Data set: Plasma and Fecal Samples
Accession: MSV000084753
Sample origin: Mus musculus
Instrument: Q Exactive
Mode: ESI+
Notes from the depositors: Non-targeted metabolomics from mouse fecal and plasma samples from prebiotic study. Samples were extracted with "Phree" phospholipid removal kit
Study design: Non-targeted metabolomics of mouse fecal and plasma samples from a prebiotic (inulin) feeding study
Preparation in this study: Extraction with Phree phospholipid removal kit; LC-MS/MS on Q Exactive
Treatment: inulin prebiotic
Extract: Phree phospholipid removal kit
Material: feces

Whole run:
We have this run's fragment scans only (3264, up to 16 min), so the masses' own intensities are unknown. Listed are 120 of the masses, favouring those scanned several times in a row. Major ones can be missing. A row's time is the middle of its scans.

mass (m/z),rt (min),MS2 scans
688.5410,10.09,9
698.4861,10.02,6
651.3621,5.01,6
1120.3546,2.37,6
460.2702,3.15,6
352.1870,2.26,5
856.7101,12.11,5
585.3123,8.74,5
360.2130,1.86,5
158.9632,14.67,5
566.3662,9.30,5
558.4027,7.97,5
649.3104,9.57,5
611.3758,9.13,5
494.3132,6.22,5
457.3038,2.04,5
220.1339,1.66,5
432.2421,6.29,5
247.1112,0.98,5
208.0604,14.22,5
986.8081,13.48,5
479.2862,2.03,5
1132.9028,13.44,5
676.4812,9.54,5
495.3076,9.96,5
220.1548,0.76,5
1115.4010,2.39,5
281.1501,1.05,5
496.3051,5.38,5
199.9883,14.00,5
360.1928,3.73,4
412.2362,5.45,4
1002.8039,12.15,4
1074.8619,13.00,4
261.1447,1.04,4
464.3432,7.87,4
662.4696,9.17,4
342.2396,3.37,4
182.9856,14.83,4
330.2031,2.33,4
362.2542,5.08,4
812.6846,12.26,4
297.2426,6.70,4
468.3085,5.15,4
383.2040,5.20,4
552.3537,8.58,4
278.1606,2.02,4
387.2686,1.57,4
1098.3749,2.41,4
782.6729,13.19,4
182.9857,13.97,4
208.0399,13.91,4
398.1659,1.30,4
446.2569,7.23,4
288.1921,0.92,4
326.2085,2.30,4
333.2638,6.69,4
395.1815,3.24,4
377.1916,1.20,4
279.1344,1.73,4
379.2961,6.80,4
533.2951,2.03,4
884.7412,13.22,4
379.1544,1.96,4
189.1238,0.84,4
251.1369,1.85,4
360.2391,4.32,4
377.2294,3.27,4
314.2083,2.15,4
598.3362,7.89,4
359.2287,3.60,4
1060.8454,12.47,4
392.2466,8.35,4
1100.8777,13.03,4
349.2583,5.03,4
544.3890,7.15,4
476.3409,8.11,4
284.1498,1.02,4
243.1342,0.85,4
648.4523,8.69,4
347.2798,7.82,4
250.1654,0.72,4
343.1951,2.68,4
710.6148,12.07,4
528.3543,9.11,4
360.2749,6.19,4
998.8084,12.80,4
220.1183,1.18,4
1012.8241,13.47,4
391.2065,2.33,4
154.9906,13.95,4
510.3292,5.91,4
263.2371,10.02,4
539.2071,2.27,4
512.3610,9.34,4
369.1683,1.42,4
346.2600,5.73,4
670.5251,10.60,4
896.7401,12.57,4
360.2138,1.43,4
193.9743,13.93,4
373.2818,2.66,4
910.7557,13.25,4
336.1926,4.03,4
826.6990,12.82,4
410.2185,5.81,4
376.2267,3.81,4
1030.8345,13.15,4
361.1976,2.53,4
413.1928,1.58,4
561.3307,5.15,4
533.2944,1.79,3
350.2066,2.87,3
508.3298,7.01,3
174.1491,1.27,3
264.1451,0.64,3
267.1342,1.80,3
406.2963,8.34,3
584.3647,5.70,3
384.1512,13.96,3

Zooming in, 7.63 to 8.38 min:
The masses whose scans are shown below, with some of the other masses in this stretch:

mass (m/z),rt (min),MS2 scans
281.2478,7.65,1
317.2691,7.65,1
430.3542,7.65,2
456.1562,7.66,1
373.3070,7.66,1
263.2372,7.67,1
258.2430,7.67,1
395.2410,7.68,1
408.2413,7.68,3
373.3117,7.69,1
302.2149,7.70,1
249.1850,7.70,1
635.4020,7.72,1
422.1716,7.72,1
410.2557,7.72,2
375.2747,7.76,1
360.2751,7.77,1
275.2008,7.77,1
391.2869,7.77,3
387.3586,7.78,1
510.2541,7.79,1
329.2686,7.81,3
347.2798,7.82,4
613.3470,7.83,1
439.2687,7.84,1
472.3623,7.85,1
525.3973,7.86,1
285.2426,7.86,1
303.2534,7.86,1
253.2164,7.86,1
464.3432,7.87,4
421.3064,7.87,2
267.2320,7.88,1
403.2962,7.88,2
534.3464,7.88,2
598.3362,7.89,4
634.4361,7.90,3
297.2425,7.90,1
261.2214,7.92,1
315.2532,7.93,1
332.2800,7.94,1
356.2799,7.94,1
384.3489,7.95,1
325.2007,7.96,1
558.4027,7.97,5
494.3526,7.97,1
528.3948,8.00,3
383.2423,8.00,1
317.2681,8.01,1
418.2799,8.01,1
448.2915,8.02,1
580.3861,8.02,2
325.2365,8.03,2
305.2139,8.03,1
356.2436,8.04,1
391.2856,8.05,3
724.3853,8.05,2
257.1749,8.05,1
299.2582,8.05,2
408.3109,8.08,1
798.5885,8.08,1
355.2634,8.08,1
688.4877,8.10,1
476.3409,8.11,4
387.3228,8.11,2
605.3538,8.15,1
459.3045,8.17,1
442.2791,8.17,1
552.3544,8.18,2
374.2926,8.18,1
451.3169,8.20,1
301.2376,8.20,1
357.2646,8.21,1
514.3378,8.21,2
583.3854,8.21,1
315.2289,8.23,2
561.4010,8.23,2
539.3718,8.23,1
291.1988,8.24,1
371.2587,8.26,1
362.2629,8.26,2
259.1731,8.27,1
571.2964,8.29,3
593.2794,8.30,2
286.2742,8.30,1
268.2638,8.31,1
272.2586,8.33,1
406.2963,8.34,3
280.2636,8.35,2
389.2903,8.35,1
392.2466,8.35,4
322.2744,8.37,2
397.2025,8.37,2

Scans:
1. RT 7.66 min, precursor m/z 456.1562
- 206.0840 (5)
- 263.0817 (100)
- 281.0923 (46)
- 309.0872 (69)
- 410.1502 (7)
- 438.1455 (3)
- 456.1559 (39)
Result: Likely formula C26H21N3O5 ([M+H]+, ion C26H22N3O5+). Confidence 0.96.
Chance of each structure for C26H21N3O5 [M+H]+:
- O=C(NC(Cc1ccccc1)C(=O)O)c1cc2c([nH]c3ccccc32)c(-c2ccc(CO)o2)n1 (in silico) 0.20
- something else 0.80
Fragment ions:
- m/z 456.1559 C26H22N3O5+ (precursor)
- m/z 410.1502 C25H20N3O3+
- m/z 309.0872 C17H13N2O4+
- m/z 281.0923 C16H13N2O3+
- m/z 263.0817 C16H11N2O2+

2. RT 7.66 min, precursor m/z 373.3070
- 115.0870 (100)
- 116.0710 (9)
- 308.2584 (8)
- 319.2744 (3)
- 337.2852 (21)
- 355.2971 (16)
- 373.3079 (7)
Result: Likely formula C20H40N2O4 ([M+H]+, ion C20H41N2O4+). Confidence 0.98.
Fragment ions:
- m/z 373.3079 C20H41N2O4+ (precursor)
- m/z 355.2971 C20H39N2O3+
- m/z 337.2852 C20H37N2O2+
- m/z 308.2584 C19H34NO2+
- m/z 116.0710 C5H10NO2+
- m/z 115.0870 C5H11N2O+

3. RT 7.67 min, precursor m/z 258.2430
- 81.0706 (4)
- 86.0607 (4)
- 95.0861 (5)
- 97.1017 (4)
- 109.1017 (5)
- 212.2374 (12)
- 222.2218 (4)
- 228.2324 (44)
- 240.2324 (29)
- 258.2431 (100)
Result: Likely formula C15H31NO2 ([M+H]+, ion C15H32NO2+). Confidence 0.86.
Fragment ions:
- m/z 258.2431 C15H32NO2+ (precursor)
- m/z 240.2324 C15H30NO+
- m/z 228.2324 C14H30NO+
- m/z 222.2218 C15H28N+
- m/z 212.2374 C14H30N+
- m/z 109.1017 C8H13+
- m/z 97.1017 C7H13+
- m/z 95.0861 C7H11+
- m/z 86.0607 C4H8NO+
- m/z 81.0706 C6H9+

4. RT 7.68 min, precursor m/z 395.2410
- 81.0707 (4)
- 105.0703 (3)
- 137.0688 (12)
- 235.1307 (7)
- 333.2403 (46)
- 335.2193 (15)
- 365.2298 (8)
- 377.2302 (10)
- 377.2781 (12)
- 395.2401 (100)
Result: Likely formula C20H36O6 ([M+Na]+, ion C20H36NaO6+). Confidence 0.94.
Fragment ions:
- m/z 395.2401 C20H36NaO6+ (precursor)
- m/z 377.2302 C20H34NaO5+
- m/z 365.2298 C19H34NaO5+
- m/z 335.2193 C18H32NaO4+
- m/z 333.2403 C19H34NaO3+
- m/z 235.1307 C12H20NaO3+
- m/z 105.0703 C8H9+
- m/z 81.0707 C6H9+

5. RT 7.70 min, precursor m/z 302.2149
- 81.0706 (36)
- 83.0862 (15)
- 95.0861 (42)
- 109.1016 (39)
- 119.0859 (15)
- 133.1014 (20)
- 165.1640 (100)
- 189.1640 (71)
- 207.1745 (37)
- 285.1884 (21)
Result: Best ion formula, uncertain: C16H32NO2S+. Confidence 0.81.
Fragment ions:
- m/z 285.1884 C16H29O2S+
- m/z 207.1745 C14H23O+
- m/z 189.1640 C14H21+
- m/z 165.1640 C12H21+
- m/z 133.1014 C10H13+
- m/z 119.0859 C9H11+
- m/z 109.1016 C8H13+
- m/z 95.0861 C7H11+
- m/z 83.0862 C6H11+
- m/z 81.0706 C6H9+

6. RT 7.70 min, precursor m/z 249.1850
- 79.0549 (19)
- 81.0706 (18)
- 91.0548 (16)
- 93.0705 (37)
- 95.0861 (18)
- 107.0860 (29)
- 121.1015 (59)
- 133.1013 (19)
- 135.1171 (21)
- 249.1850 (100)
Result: Composition C16H25O2+; not identified further. Confidence 1.00.
Fragment ions:
- m/z 249.1850 C16H25O2+ (precursor)
- m/z 135.1171 C10H15+
- m/z 133.1013 C10H13+
- m/z 121.1015 C9H13+
- m/z 107.0860 C8H11+
- m/z 95.0861 C7H11+
- m/z 93.0705 C7H9+
- m/z 91.0548 C7H7+
- m/z 81.0706 C6H9+
- m/z 79.0549 C6H7+

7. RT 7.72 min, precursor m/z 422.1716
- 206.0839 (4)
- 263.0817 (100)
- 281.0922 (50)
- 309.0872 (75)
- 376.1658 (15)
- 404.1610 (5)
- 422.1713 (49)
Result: Likely formula C23H23N3O5 ([M+H]+, ion C23H24N3O5+). Confidence 0.88.
Chance of each structure for C23H23N3O5 [M+H]+:
- CC(C)CC(NC(=O)c1cc2c([nH]c3ccccc32)c(-c2ccc(CO)o2)n1)C(=O)O (in silico) 0.11
- CCC(C)C(NC(=O)c1cc2c([nH]c3ccccc32)c(-c2ccc(CO)o2)n1)C(=O)O (in silico) 0.08
- something else 0.81
Fragment ions:
- m/z 422.1713 C23H24N3O5+ (precursor)
- m/z 404.1610 C23H22N3O4+
- m/z 376.1658 C22H22N3O3+
- m/z 309.0872 C17H13N2O4+
- m/z 281.0922 C16H13N2O3+
- m/z 263.0817 C16H11N2O2+

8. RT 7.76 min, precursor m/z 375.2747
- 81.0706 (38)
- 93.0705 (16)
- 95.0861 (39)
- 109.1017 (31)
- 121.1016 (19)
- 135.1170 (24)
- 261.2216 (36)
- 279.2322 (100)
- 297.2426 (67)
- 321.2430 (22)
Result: Likely formula C20H38O6 ([M+H]+, ion C20H39O6+). Confidence 0.98.
Fragment ions:
- m/z 321.2430 C20H33O3+
- m/z 297.2426 C18H33O3+
- m/z 279.2322 C18H31O2+
- m/z 261.2216 C18H29O+
- m/z 135.1170 C10H15+
- m/z 121.1016 C9H13+
- m/z 109.1017 C8H13+
- m/z 95.0861 C7H11+
- m/z 93.0705 C7H9+
- m/z 81.0706 C6H9+

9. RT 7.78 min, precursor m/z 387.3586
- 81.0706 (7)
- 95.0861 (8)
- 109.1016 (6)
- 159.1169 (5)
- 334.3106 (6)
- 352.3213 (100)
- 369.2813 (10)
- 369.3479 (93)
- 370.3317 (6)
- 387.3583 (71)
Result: Likely formula C22H46N2O3 ([M+H]+, ion C22H47N2O3+). Confidence 0.82.
Chance of each structure for C22H46N2O3 [M+H]+:
- CCCCCCCCC(O)C(O)CCCCCCCC(=O)NCCCCN (in silico) 0.10
- something else 0.90
Fragment ions:
- m/z 387.3583 C22H47N2O3+ (precursor)
- m/z 370.3317 C22H44NO3+
- m/z 369.3479 C22H45N2O2+
- m/z 352.3213 C22H42NO2+
- m/z 334.3106 C22H40NO+
- m/z 159.1169 C12H15+
- m/z 109.1016 C8H13+
- m/z 95.0861 C7H11+
- m/z 81.0706 C6H9+

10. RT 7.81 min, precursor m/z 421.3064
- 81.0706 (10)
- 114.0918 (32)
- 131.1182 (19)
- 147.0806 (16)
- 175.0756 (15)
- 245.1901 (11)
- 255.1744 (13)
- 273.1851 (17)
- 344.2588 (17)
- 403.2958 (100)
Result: Likely formula C24H40N2O4 ([M+H]+, ion C24H41N2O4+). Confidence 0.82.
Fragment ions:
- m/z 403.2958 C24H39N2O3+
- m/z 344.2588 C22H34NO2+
- m/z 273.1851 C18H25O2+
- m/z 245.1901 C17H25O+
- m/z 175.0756 C11H11O2+
- m/z 147.0806 C10H11O+
- m/z 131.1182 C6H15N2O+
- m/z 114.0918 C6H12NO+
- m/z 81.0706 C6H9+

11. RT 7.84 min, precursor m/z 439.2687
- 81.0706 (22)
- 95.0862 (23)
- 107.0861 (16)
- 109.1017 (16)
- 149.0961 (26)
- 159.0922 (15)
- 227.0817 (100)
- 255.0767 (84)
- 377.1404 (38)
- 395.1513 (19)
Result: Best ion formula, uncertain: C24H39O7+. Much of the strong signal is not assigned to this ion.

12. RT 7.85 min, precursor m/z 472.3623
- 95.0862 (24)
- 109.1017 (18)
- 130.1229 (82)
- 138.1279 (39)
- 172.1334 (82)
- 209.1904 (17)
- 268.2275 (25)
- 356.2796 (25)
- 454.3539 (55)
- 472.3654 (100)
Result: Level 4: C26H49NO6 | [M+H]+.
Fragment ions:
- m/z 472.3654 C26H50NO6+ (precursor)
- m/z 454.3539 C26H48NO5+
- m/z 356.2796 C20H38NO4+
- m/z 268.2275 C16H30NO2+
- m/z 209.1904 C14H25O+
- m/z 172.1334 C9H18NO2+
- m/z 138.1279 C9H16N+
- m/z 130.1229 C7H16NO+
- m/z 109.1017 C8H13+
- m/z 95.0862 C7H11+

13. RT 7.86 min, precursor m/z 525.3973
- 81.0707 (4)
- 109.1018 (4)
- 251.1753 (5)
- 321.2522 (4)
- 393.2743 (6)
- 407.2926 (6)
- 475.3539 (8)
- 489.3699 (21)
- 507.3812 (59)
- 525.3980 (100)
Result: Low-mass fragments fit 109.1018 C8H13+, 81.0707 C6H9+. No confident formula. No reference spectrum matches.

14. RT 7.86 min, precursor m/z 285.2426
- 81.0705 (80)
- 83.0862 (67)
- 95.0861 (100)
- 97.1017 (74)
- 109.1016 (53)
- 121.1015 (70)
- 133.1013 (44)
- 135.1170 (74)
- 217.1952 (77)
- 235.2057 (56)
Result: Composition C17H33O3+; not identified further. Confidence 1.00. Likely class: Fatty Acyls.
Fragment ions:
- m/z 235.2057 C16H27O+
- m/z 217.1952 C16H25+
- m/z 135.1170 C10H15+
- m/z 133.1013 C10H13+
- m/z 121.1015 C9H13+
- m/z 109.1016 C8H13+
- m/z 97.1017 C7H13+
- m/z 95.0861 C7H11+
- m/z 83.0862 C6H11+
- m/z 81.0705 C6H9+

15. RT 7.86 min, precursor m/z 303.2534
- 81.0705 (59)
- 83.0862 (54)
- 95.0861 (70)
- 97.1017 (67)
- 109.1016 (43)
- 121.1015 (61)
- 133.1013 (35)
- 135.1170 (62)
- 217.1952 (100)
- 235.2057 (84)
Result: Likely formula C17H34O4 ([M+H]+, ion C17H35O4+). Confidence 0.99.
Chance of each structure for C17H34O4 [M+H]+:
- methyl 10,16-dihydroxyhexadecanoate, COC(=O)CCCCCCCCC(O)CCCCCCO 0.28
- methyl 9,16-dihydroxyhexadecanoate, COC(=O)CCCCCCCC(O)CCCCCCCO 0.14
- methyl 7,16-dihydroxyhexadecanoate, COC(=O)CCCCCC(O)CCCCCCCCCO 0.04
- methyl 8,16-dihydroxyhexadecanoate, COC(=O)CCCCCCC(O)CCCCCCCCO 0.03
- something else 0.51
Fragment ions:
- m/z 235.2057 C16H27O+
- m/z 217.1952 C16H25+
- m/z 135.1170 C10H15+
- m/z 133.1013 C10H13+
- m/z 121.1015 C9H13+
- m/z 109.1016 C8H13+
- m/z 97.1017 C7H13+
- m/z 95.0861 C7H11+
- m/z 83.0862 C6H11+
- m/z 81.0705 C6H9+

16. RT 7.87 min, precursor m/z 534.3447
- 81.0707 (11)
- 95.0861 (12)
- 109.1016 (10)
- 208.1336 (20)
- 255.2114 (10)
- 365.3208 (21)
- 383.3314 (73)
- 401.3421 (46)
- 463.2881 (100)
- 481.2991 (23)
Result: Likely formula C27H48O7S ([M+NH4]+, ion C27H52NO7S+). Confidence 0.98.
Chance of each structure for C27H48O7S [M+NH4]+:
- CC(CCCC(C)C1CCC2C3C(O)CC4CC(O)CCC4(C)C3CC(O)C12C)COS(=O)(=O)O (in silico) 0.13
- something else 0.87
Fragment ions:
- m/z 481.2991 C27H45O5S+
- m/z 463.2881 C27H43O4S+
- m/z 255.2114 C19H27+
- m/z 208.1336 C12H18NO2+
- m/z 109.1016 C8H13+
- m/z 95.0861 C7H11+
- m/z 81.0707 C6H9+

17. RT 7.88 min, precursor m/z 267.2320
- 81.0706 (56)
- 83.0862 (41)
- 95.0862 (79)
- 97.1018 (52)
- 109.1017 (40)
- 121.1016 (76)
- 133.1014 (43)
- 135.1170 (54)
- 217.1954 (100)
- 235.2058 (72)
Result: Elutes with scan 15, and together they fit one molecule, C17H34O4, as [M+H]+ there and [M+H-2H2O]+ here. So this ion is probably C17H31O2+.
Fragment ions:
- m/z 235.2058 C16H27O+
- m/z 217.1954 C16H25+
- m/z 135.1170 C10H15+
- m/z 133.1014 C10H13+
- m/z 121.1016 C9H13+
- m/z 109.1017 C8H13+
- m/z 97.1018 C7H13+
- m/z 95.0862 C7H11+
- m/z 83.0862 C6H11+
- m/z 81.0706 C6H9+

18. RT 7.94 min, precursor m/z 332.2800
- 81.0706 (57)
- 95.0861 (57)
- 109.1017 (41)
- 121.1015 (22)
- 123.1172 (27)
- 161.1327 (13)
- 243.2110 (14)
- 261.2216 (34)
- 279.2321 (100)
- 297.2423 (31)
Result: Likely formula C18H34O4 ([M+NH4]+, ion C18H38NO4+). Confidence 0.96.
Fragment ions:
- m/z 297.2423 C18H33O3+
- m/z 279.2321 C18H31O2+
- m/z 261.2216 C18H29O+
- m/z 243.2110 C18H27+
- m/z 161.1327 C12H17+
- m/z 123.1172 C9H15+
- m/z 121.1015 C9H13+
- m/z 109.1017 C8H13+
- m/z 95.0861 C7H11+
- m/z 81.0706 C6H9+

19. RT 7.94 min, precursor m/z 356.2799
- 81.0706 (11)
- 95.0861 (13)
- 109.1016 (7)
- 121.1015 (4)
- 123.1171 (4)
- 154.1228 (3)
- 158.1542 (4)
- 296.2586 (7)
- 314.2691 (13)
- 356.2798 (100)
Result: Composition C20H38NO4+; not identified further. Confidence 0.99.
Fragment ions:
- m/z 356.2798 C20H38NO4+ (precursor)
- m/z 314.2691 C18H36NO3+
- m/z 296.2586 C18H34NO2+
- m/z 158.1542 C9H20NO+
- m/z 154.1228 C9H16NO+
- m/z 123.1171 C9H15+
- m/z 121.1015 C9H13+
- m/z 109.1016 C8H13+
- m/z 95.0861 C7H11+
- m/z 81.0706 C6H9+

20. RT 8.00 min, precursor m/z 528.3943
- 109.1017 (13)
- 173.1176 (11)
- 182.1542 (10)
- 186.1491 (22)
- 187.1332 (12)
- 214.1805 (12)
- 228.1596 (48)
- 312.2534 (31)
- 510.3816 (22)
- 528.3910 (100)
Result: Low-mass fragments fit 109.1017 C8H13+. No confident formula. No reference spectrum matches.

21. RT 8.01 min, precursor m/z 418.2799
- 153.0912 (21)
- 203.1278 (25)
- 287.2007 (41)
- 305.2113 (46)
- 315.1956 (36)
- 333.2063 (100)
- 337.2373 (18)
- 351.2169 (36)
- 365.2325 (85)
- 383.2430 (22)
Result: Likely formula C21H36O7 ([M+NH4]+, ion C21H40NO7+). Confidence 0.95.
Fragment ions:
- m/z 383.2430 C21H35O6+
- m/z 365.2325 C21H33O5+
- m/z 351.2169 C20H31O5+
- m/z 337.2373 C20H33O4+
- m/z 333.2063 C20H29O4+
- m/z 315.1956 C20H27O3+
- m/z 305.2113 C19H29O3+
- m/z 287.2007 C19H27O2+
- m/z 203.1278 C10H19O4+
- m/z 153.0912 C9H13O2+

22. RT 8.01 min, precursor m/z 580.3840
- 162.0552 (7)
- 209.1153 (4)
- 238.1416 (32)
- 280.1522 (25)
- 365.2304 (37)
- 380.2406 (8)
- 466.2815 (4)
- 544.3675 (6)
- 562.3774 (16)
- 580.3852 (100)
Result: No confident formula. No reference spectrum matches.

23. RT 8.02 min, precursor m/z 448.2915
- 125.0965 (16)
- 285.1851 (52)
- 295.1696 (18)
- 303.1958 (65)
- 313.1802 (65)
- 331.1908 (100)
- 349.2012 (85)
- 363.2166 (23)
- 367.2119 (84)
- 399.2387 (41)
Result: Likely formula C22H38O8 ([M+NH4]+, ion C22H42NO8+). Confidence 0.99.
Chance of each structure for C22H38O8 [M+NH4]+:
- COC1OC(OC)C(O)(CCC2(C)C(C)CCC3(C)C2CC(O)C(O)C32CO2)C1O 0.21
- tetramethyl tetradecane-1,7,8,14-tetracarboxylate, COC(=O)CCCCCCC(C(=O)OC)C(CCCCCCC(=O)OC)C(=O)OC 0.03
- something else 0.76
Fragment ions:
- m/z 399.2387 C21H35O7+
- m/z 367.2119 C20H31O6+
- m/z 363.2166 C21H31O5+
- m/z 349.2012 C20H29O5+
- m/z 331.1908 C20H27O4+
- m/z 303.1958 C19H27O3+
- m/z 285.1851 C19H25O2+
- m/z 125.0965 C8H13O+

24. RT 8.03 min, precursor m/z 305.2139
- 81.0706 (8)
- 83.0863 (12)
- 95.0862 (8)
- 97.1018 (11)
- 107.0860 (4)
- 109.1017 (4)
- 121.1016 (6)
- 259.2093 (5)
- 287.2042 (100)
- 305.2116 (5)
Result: Likely formula C16H32O3S ([M+H]+, ion C16H33O3S+). Confidence 0.93.
Fragment ions:
- m/z 287.2042 C16H31O2S+
- m/z 259.2093 C15H31OS+
- m/z 121.1016 C9H13+
- m/z 109.1017 C8H13+
- m/z 107.0860 C8H11+
- m/z 97.1018 C7H13+
- m/z 95.0862 C7H11+
- m/z 83.0863 C6H11+
- m/z 81.0706 C6H9+

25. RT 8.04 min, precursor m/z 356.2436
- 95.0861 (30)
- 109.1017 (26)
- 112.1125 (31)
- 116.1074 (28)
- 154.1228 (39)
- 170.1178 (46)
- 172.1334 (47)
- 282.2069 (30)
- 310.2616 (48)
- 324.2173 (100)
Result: Mass differences fit CH4O to 324.2173. Low-mass fragments fit 116.1074 C6H14NO+, 112.1125 C7H14N+, 109.1017 C8H13+, 95.0861 C7H11+. No confident formula. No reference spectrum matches.

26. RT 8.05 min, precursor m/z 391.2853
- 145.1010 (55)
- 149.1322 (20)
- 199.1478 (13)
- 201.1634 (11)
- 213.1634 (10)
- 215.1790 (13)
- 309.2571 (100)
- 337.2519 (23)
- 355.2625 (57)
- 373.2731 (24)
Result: Putatively 12-Ketolithocholic acid (C24H38O4, [M+H]+): CC(CCC(=O)O)C1CCC2C3CCC4CC(O)CCC4(C)C3CC(=O)C12C Regioisomers cannot be ruled out by MS2.
Fragment ions:
- m/z 373.2731 C24H37O3+
- m/z 355.2625 C24H35O2+
- m/z 337.2519 C24H33O+
- m/z 309.2571 C23H33+
- m/z 215.1790 C16H23+
- m/z 213.1634 C16H21+
- m/z 201.1634 C15H21+
- m/z 199.1478 C15H19+
- m/z 149.1322 C11H17+
- m/z 145.1010 C11H13+

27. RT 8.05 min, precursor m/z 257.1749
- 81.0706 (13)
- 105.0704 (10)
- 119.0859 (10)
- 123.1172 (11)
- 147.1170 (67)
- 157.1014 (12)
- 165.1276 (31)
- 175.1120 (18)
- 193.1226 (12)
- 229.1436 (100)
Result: Composition C14H25O4+; not identified further. Confidence 1.00.
Fragment ions:
- m/z 229.1436 C12H21O4+
- m/z 193.1226 C12H17O2+
- m/z 175.1120 C12H15O+
- m/z 165.1276 C11H17O+
- m/z 157.1014 C12H13+
- m/z 147.1170 C11H15+
- m/z 123.1172 C9H15+
- m/z 119.0859 C9H11+
- m/z 105.0704 C8H9+
- m/z 81.0706 C6H9+

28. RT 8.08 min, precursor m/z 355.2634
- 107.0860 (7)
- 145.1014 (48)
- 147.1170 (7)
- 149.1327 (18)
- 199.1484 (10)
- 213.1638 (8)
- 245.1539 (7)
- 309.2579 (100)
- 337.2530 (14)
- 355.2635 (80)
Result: Appears at about the same time as scan 26, and together they fit one molecule, C24H38O4, as [M+H]+ there and [M+H-2H2O]+ here. The ion is then C24H35O2+.
Fragment ions:
- m/z 355.2635 C24H35O2+ (precursor)
- m/z 337.2530 C24H33O+
- m/z 309.2579 C23H33+
- m/z 245.1539 C16H21O2+
- m/z 213.1638 C16H21+
- m/z 199.1484 C15H19+
- m/z 149.1327 C11H17+
- m/z 147.1170 C11H15+
- m/z 145.1014 C11H13+
- m/z 107.0860 C8H11+

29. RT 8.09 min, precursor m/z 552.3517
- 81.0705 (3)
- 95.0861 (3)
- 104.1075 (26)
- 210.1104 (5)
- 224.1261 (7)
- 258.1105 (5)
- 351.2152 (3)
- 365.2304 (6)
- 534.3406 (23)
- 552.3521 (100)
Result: Mass differences fit H2O to 534.3406. Formula candidates: C28H51NNaO8+, score 0.71. Top candidate: [M+Na]+ of C28H51NO8. Under C28H51NNaO8+: assigned ions: 534.3406 C28H49NNaO7+, 365.2304 C19H34NaO5+, 351.2152 C18H32NaO5+, 224.1261 C10H19NNaO3+, 210.1104 C9H17NNaO3+, 104.1075 C5H14NO+, 95.0861 C7H11+, 81.0705 C6H9+. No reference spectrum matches.

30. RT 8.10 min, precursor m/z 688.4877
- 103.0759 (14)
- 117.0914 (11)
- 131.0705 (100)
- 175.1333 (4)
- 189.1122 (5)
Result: Likely formula C33H66O13 ([M+NH4]+, ion C33H70NO13+). Confidence 0.98.
Chance of each structure for C33H66O13 [M+NH4]+:
- CC(O)COC(C)COC(C)COC(C)COC(C)COC(C)COC(C)COC(C)COC(C)COC(C)COC(C)C(=O)O (in silico) 0.12
- CC(O)COC(C)COC(C)COC(C)COC(C)COC(C)COC(C)COC(C)COC(C)COC(C)COCCC(=O)O 0.06
- something else 0.82
Fragment ions:
- m/z 189.1122 C9H17O4+
- m/z 131.0705 C6H11O3+
- m/z 117.0914 C6H13O2+
- m/z 103.0759 C5H11O2+

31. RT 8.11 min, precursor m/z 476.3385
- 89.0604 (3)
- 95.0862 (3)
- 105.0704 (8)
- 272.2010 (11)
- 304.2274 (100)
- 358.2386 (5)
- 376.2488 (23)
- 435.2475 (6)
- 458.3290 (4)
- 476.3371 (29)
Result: Level 4: C28H46NO5+.
Fragment ions:
- m/z 476.3371 C28H46NO5+ (precursor)
- m/z 458.3290 C28H44NO4+
- m/z 376.2488 C22H34NO4+
- m/z 358.2386 C22H32NO3+
- m/z 304.2274 C19H30NO2+
- m/z 272.2010 C18H26NO+
- m/z 105.0704 C8H9+

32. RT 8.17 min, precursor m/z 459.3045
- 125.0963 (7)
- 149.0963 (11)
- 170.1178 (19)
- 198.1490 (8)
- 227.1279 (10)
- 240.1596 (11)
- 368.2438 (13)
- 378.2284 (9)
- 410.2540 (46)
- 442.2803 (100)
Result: Mass differences fit NH3 to 442.2803, C3H9NO2 to 368.2438. Formula candidates: C23H43N2O7+, score 0.48; C21H44N2NaO7+, score 0.37. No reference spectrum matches.

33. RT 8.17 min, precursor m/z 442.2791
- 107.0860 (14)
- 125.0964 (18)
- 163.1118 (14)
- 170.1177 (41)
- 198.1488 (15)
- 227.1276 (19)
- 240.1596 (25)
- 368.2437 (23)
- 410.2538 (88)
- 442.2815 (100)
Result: Mass differences fit CH4O to 410.2538. Low-mass fragments fit 107.0860 C8H11+. Formula candidates: C23H40NO7+, score 0.46. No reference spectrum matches.

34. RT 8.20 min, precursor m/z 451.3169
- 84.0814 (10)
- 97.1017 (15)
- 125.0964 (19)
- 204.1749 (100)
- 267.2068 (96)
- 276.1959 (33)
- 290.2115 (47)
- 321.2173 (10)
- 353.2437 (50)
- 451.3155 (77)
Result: Likely formula C25H42N2O5 ([M+H]+, ion C25H43N2O5+). Confidence 0.74.
Fragment ions:
- m/z 451.3155 C25H43N2O5+ (precursor)
- m/z 353.2437 C19H33N2O4+
- m/z 321.2173 C18H29N2O3+
- m/z 290.2115 C18H28NO2+
- m/z 276.1959 C17H26NO2+
- m/z 267.2068 C15H27N2O2+
- m/z 204.1749 C14H22N+
- m/z 125.0964 C8H13O+
- m/z 97.1017 C7H13+
- m/z 84.0814 C5H10N+

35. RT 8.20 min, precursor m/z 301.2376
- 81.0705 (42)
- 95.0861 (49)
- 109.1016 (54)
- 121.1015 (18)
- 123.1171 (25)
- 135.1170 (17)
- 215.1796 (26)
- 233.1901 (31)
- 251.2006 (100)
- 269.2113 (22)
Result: Likely formula C17H32O4 ([M+H]+, ion C17H33O4+). Confidence 0.99.
Chance of each structure for C17H32O4 [M+H]+:
- methyl 16-hydroxy-9-oxohexadecanoate, COC(=O)CCCCCCCC(=O)CCCCCCCO 0.32
- 16-methoxy-16-oxohexadecanoic acid, COC(=O)CCCCCCCCCCCCCCC(=O)O 0.03
- methyl 16-hydroxy-8-oxohexadecanoate, COC(=O)CCCCCCC(=O)CCCCCCCCO 0.03
- something else 0.62
Fragment ions:
- m/z 269.2113 C16H29O3+
- m/z 251.2006 C16H27O2+
- m/z 233.1901 C16H25O+
- m/z 215.1796 C16H23+
- m/z 135.1170 C10H15+
- m/z 123.1171 C9H15+
- m/z 121.1015 C9H13+
- m/z 109.1016 C8H13+
- m/z 95.0861 C7H11+
- m/z 81.0705 C6H9+

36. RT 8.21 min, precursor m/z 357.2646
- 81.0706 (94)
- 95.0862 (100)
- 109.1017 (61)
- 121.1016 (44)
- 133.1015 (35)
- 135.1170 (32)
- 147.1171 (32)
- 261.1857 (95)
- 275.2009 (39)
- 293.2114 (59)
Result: Low-mass fragments fit 147.1171 C11H15+, 135.1170 C10H15+, 133.1015 C10H13+, 121.1016 C9H13+, 109.1017 C8H13+, 95.0862 C7H11+, 81.0706 C6H9+. Formula candidates: C21H33N4O+, score 0.10. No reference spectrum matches.

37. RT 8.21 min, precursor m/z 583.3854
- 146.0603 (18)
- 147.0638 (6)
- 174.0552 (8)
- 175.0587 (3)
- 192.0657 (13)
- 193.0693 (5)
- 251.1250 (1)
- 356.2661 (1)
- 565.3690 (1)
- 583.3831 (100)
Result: Composition C30H56NaO9+; not identified further. This ion alone may not settle the call.

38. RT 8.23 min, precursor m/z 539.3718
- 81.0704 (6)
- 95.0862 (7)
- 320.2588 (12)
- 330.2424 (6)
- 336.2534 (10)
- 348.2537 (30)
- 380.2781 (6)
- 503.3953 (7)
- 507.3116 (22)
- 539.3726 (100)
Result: Mass differences fit HCl to 503.3953. Low-mass fragments fit 95.0862 C7H11+, 81.0704 C6H9+. No confident formula. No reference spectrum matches.

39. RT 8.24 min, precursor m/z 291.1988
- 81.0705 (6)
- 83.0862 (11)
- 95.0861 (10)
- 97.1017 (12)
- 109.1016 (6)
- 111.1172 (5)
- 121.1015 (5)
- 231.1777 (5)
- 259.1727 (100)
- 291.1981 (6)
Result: Mass differences fit CH4O to 259.1727. Formula candidates: C15H31O3S+, score 0.58. Top candidate: [M+H]+ of C15H30O3S. Under C15H31O3S+: assigned product ions: 259.1727 C14H27O2S+, 231.1777 C13H27OS+, 121.1015 C9H13+, 111.1172 C8H15+, 109.1016 C8H13+, 97.1017 C7H13+, 95.0861 C7H11+, 83.0862 C6H11+, 81.0705 C6H9+. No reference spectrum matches.

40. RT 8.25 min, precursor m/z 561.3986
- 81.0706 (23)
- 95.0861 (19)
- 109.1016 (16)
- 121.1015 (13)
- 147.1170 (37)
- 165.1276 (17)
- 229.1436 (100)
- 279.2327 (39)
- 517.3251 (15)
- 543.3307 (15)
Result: Likely formula C30H56O9 ([M+H]+, ion C30H57O9+). Confidence 0.92.
Fragment ions:
- m/z 279.2327 C18H31O2+
- m/z 229.1436 C12H21O4+
- m/z 165.1276 C11H17O+
- m/z 147.1170 C11H15+
- m/z 121.1015 C9H13+
- m/z 109.1016 C8H13+
- m/z 95.0861 C7H11+
- m/z 81.0706 C6H9+

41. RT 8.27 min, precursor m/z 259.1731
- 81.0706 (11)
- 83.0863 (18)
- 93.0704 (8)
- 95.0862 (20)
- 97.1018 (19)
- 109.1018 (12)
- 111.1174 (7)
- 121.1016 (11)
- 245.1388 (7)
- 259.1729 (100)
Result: Composition C14H27O2S+; not identified further. Confidence 0.97.
Fragment ions:
- m/z 259.1729 C14H27O2S+ (precursor)
- m/z 121.1016 C9H13+
- m/z 111.1174 C8H15+
- m/z 109.1018 C8H13+
- m/z 97.1018 C7H13+
- m/z 95.0862 C7H11+
- m/z 93.0704 C7H9+
- m/z 83.0863 C6H11+
- m/z 81.0706 C6H9+

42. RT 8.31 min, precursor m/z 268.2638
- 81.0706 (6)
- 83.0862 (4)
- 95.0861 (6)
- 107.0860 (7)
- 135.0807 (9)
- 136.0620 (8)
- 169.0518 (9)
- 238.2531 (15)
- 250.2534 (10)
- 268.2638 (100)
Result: Composition C17H34NO+; not identified further. Confidence 1.00.
Fragment ions:
- m/z 268.2638 C17H34NO+ (precursor)
- m/z 250.2534 C17H32N+
- m/z 238.2531 C16H32N+
- m/z 107.0860 C8H11+
- m/z 95.0861 C7H11+
- m/z 83.0862 C6H11+
- m/z 81.0706 C6H9+

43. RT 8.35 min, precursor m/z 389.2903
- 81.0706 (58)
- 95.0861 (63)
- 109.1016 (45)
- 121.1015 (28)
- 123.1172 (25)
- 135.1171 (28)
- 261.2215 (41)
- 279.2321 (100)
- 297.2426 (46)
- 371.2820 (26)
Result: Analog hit: MG 18:2 | [M+H]+ | delta +34.0055 | +H2O2. 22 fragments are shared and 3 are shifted. Ion C21H41O6+, neutral C21H40O6. The scaffold is a hypothesis.
Fragment ions:
- m/z 371.2820 C21H39O5+
- m/z 297.2426 C18H33O3+
- m/z 279.2321 C18H31O2+
- m/z 135.1171 C10H15+
- m/z 123.1172 C9H15+
- m/z 121.1015 C9H13+
- m/z 109.1016 C8H13+
- m/z 95.0861 C7H11+
- m/z 81.0706 C6H9+

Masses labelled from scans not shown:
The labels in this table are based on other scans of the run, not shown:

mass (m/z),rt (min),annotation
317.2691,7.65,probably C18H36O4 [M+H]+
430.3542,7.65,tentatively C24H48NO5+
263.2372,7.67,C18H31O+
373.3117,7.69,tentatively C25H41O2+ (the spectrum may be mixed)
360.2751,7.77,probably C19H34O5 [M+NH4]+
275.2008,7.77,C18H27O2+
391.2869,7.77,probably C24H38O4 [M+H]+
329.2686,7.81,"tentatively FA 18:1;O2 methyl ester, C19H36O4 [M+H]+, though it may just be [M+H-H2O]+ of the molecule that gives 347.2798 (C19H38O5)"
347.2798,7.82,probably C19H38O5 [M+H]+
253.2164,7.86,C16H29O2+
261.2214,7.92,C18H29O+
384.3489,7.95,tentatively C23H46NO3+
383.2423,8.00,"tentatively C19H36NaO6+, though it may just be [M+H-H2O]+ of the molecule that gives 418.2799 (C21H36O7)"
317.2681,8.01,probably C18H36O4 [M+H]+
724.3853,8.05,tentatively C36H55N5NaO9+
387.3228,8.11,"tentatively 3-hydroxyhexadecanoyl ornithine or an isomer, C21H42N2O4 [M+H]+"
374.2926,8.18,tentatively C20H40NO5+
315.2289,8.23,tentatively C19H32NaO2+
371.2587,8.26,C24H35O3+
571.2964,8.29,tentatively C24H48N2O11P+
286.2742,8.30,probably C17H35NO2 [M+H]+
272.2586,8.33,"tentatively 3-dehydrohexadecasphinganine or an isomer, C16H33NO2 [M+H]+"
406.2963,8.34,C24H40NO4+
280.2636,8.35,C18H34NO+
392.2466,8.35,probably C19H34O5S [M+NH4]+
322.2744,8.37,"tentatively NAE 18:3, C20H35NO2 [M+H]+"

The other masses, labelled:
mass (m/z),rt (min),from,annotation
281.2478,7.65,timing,probably [M+H-2H2O]+ of the molecule that gives 317.2691 (C18H36O4)
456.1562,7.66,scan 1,probably C26H21N3O5 [M+H]+
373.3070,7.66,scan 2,probably C20H40N2O4 [M+H]+
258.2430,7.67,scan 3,probably C15H31NO2 [M+H]+
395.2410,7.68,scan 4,probably C20H36O6 [M+Na]+
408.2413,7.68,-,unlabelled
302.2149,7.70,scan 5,tentatively C16H32NO2S+
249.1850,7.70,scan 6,C16H25O2+
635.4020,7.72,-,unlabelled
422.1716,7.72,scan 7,probably C23H23N3O5 [M+H]+
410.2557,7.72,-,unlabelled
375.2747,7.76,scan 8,probably C20H38O6 [M+H]+
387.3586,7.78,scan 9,probably C22H46N2O3 [M+H]+
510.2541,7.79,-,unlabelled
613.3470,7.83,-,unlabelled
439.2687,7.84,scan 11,tentatively C24H39O7+ (the spectrum may be mixed)
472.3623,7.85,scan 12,probably C26H49NO6 [M+H]+
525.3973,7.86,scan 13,unlabelled
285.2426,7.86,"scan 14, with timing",probably [M+H-H2O]+ of the molecule that gives 303.2534 (C17H34O4)
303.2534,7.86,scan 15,probably C17H34O4 [M+H]+
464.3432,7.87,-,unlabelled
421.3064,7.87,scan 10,probably C24H40N2O4 [M+H]+
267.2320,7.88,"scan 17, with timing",probably [M+H-2H2O]+ of the molecule that gives 303.2534 (C17H34O4)
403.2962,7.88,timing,probably [M+H-H2O]+ of the molecule that gives 421.3064 (C24H40N2O4)
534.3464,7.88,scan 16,probably C27H48O7S [M+NH4]+
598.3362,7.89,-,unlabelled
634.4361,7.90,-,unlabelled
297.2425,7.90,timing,probably [M+H-H2O]+ of the molecule that gives 332.2800 (C18H34O4)
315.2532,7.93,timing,probably [M+H]+ of the molecule that gives 332.2800 (C18H34O4)
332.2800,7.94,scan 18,probably C18H34O4 [M+NH4]+
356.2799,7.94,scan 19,C20H38NO4+
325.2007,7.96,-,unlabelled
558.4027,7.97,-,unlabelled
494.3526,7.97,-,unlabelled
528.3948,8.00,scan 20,unlabelled
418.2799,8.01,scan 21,probably C21H36O7 [M+NH4]+
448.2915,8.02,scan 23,probably C22H38O8 [M+NH4]+
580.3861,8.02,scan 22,unlabelled
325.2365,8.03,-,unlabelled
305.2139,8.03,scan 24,probably C16H32O3S [M+H]+
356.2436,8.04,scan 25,unlabelled
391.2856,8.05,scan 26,"putatively 12-Ketolithocholic acid, C24H38O4 [M+H]+"
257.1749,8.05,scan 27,C14H25O4+
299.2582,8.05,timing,probably [M+H-H2O]+ of the molecule that gives 317.2681 (C18H36O4)
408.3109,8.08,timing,probably [M+NH4]+ of the molecule that gives 391.2856 (putatively 12-Ketolithocholic acid)
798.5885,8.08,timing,probably [2M+NH4]+ of the molecule that gives 391.2856 (putatively 12-Ketolithocholic acid)
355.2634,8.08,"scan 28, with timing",probably [M+H-2H2O]+ of the molecule that gives 391.2856 (putatively 12-Ketolithocholic acid)
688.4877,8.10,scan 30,probably C33H66O13 [M+NH4]+
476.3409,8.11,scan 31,C28H46NO5+
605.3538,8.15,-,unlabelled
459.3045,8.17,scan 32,unlabelled
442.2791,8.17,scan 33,unlabelled
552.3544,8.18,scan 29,unlabelled
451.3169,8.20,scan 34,probably C25H42N2O5 [M+H]+
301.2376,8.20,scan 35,probably C17H32O4 [M+H]+
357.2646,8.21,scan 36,unlabelled
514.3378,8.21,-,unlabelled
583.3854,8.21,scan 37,probably C30H56NaO9+
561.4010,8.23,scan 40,probably C30H56O9 [M+H]+
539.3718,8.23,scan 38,unlabelled
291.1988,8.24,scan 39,unlabelled
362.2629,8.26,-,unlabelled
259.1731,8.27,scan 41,C14H27O2S+
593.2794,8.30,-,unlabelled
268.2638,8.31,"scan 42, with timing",probably [M+H-H2O]+ of the molecule that gives 286.2742 (C17H35NO2)
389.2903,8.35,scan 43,probably C21H40O6 [M+H]+
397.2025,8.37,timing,probably [M+Na]+ of the molecule that gives 392.2466 (C19H34O5S)

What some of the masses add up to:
- At 7.65 min, 2 masses probably come from one molecule, C18H36O4: 317.2691 [M+H]+ and 281.2478 [M+H-2H2O]+.
- At 7.86 min, 3 masses probably come from one molecule, C17H34O4: 303.2534 [M+H]+, 285.2426 [M+H-H2O]+ and 267.2320 [M+H-2H2O]+.
- At 7.87 min, 2 masses probably come from one molecule, C24H40N2O4: 421.3064 [M+H]+ and 403.2962 [M+H-H2O]+.
- At 7.94 min, 3 masses probably come from one molecule, C18H34O4: 332.2800 [M+NH4]+, 315.2532 [M+H]+ and 297.2425 [M+H-H2O]+.
- At 8.01 min, 2 masses probably come from one molecule, C18H36O4: 317.2681 [M+H]+ and 299.2582 [M+H-H2O]+.
- At 8.05 min, 4 masses probably come from one molecule, putatively 12-Ketolithocholic acid (C24H38O4): 391.2856 [M+H]+, 408.3109 [M+NH4]+, 355.2634 [M+H-2H2O]+ and 798.5885 [2M+NH4]+.
- At 8.30 min, 2 masses probably come from one molecule, C17H35NO2: 286.2742 [M+H]+ and 268.2638 [M+H-H2O]+.
- At 8.35 min, 2 masses probably come from one molecule, C19H34O5S: 392.2466 [M+NH4]+ and 397.2025 [M+Na]+.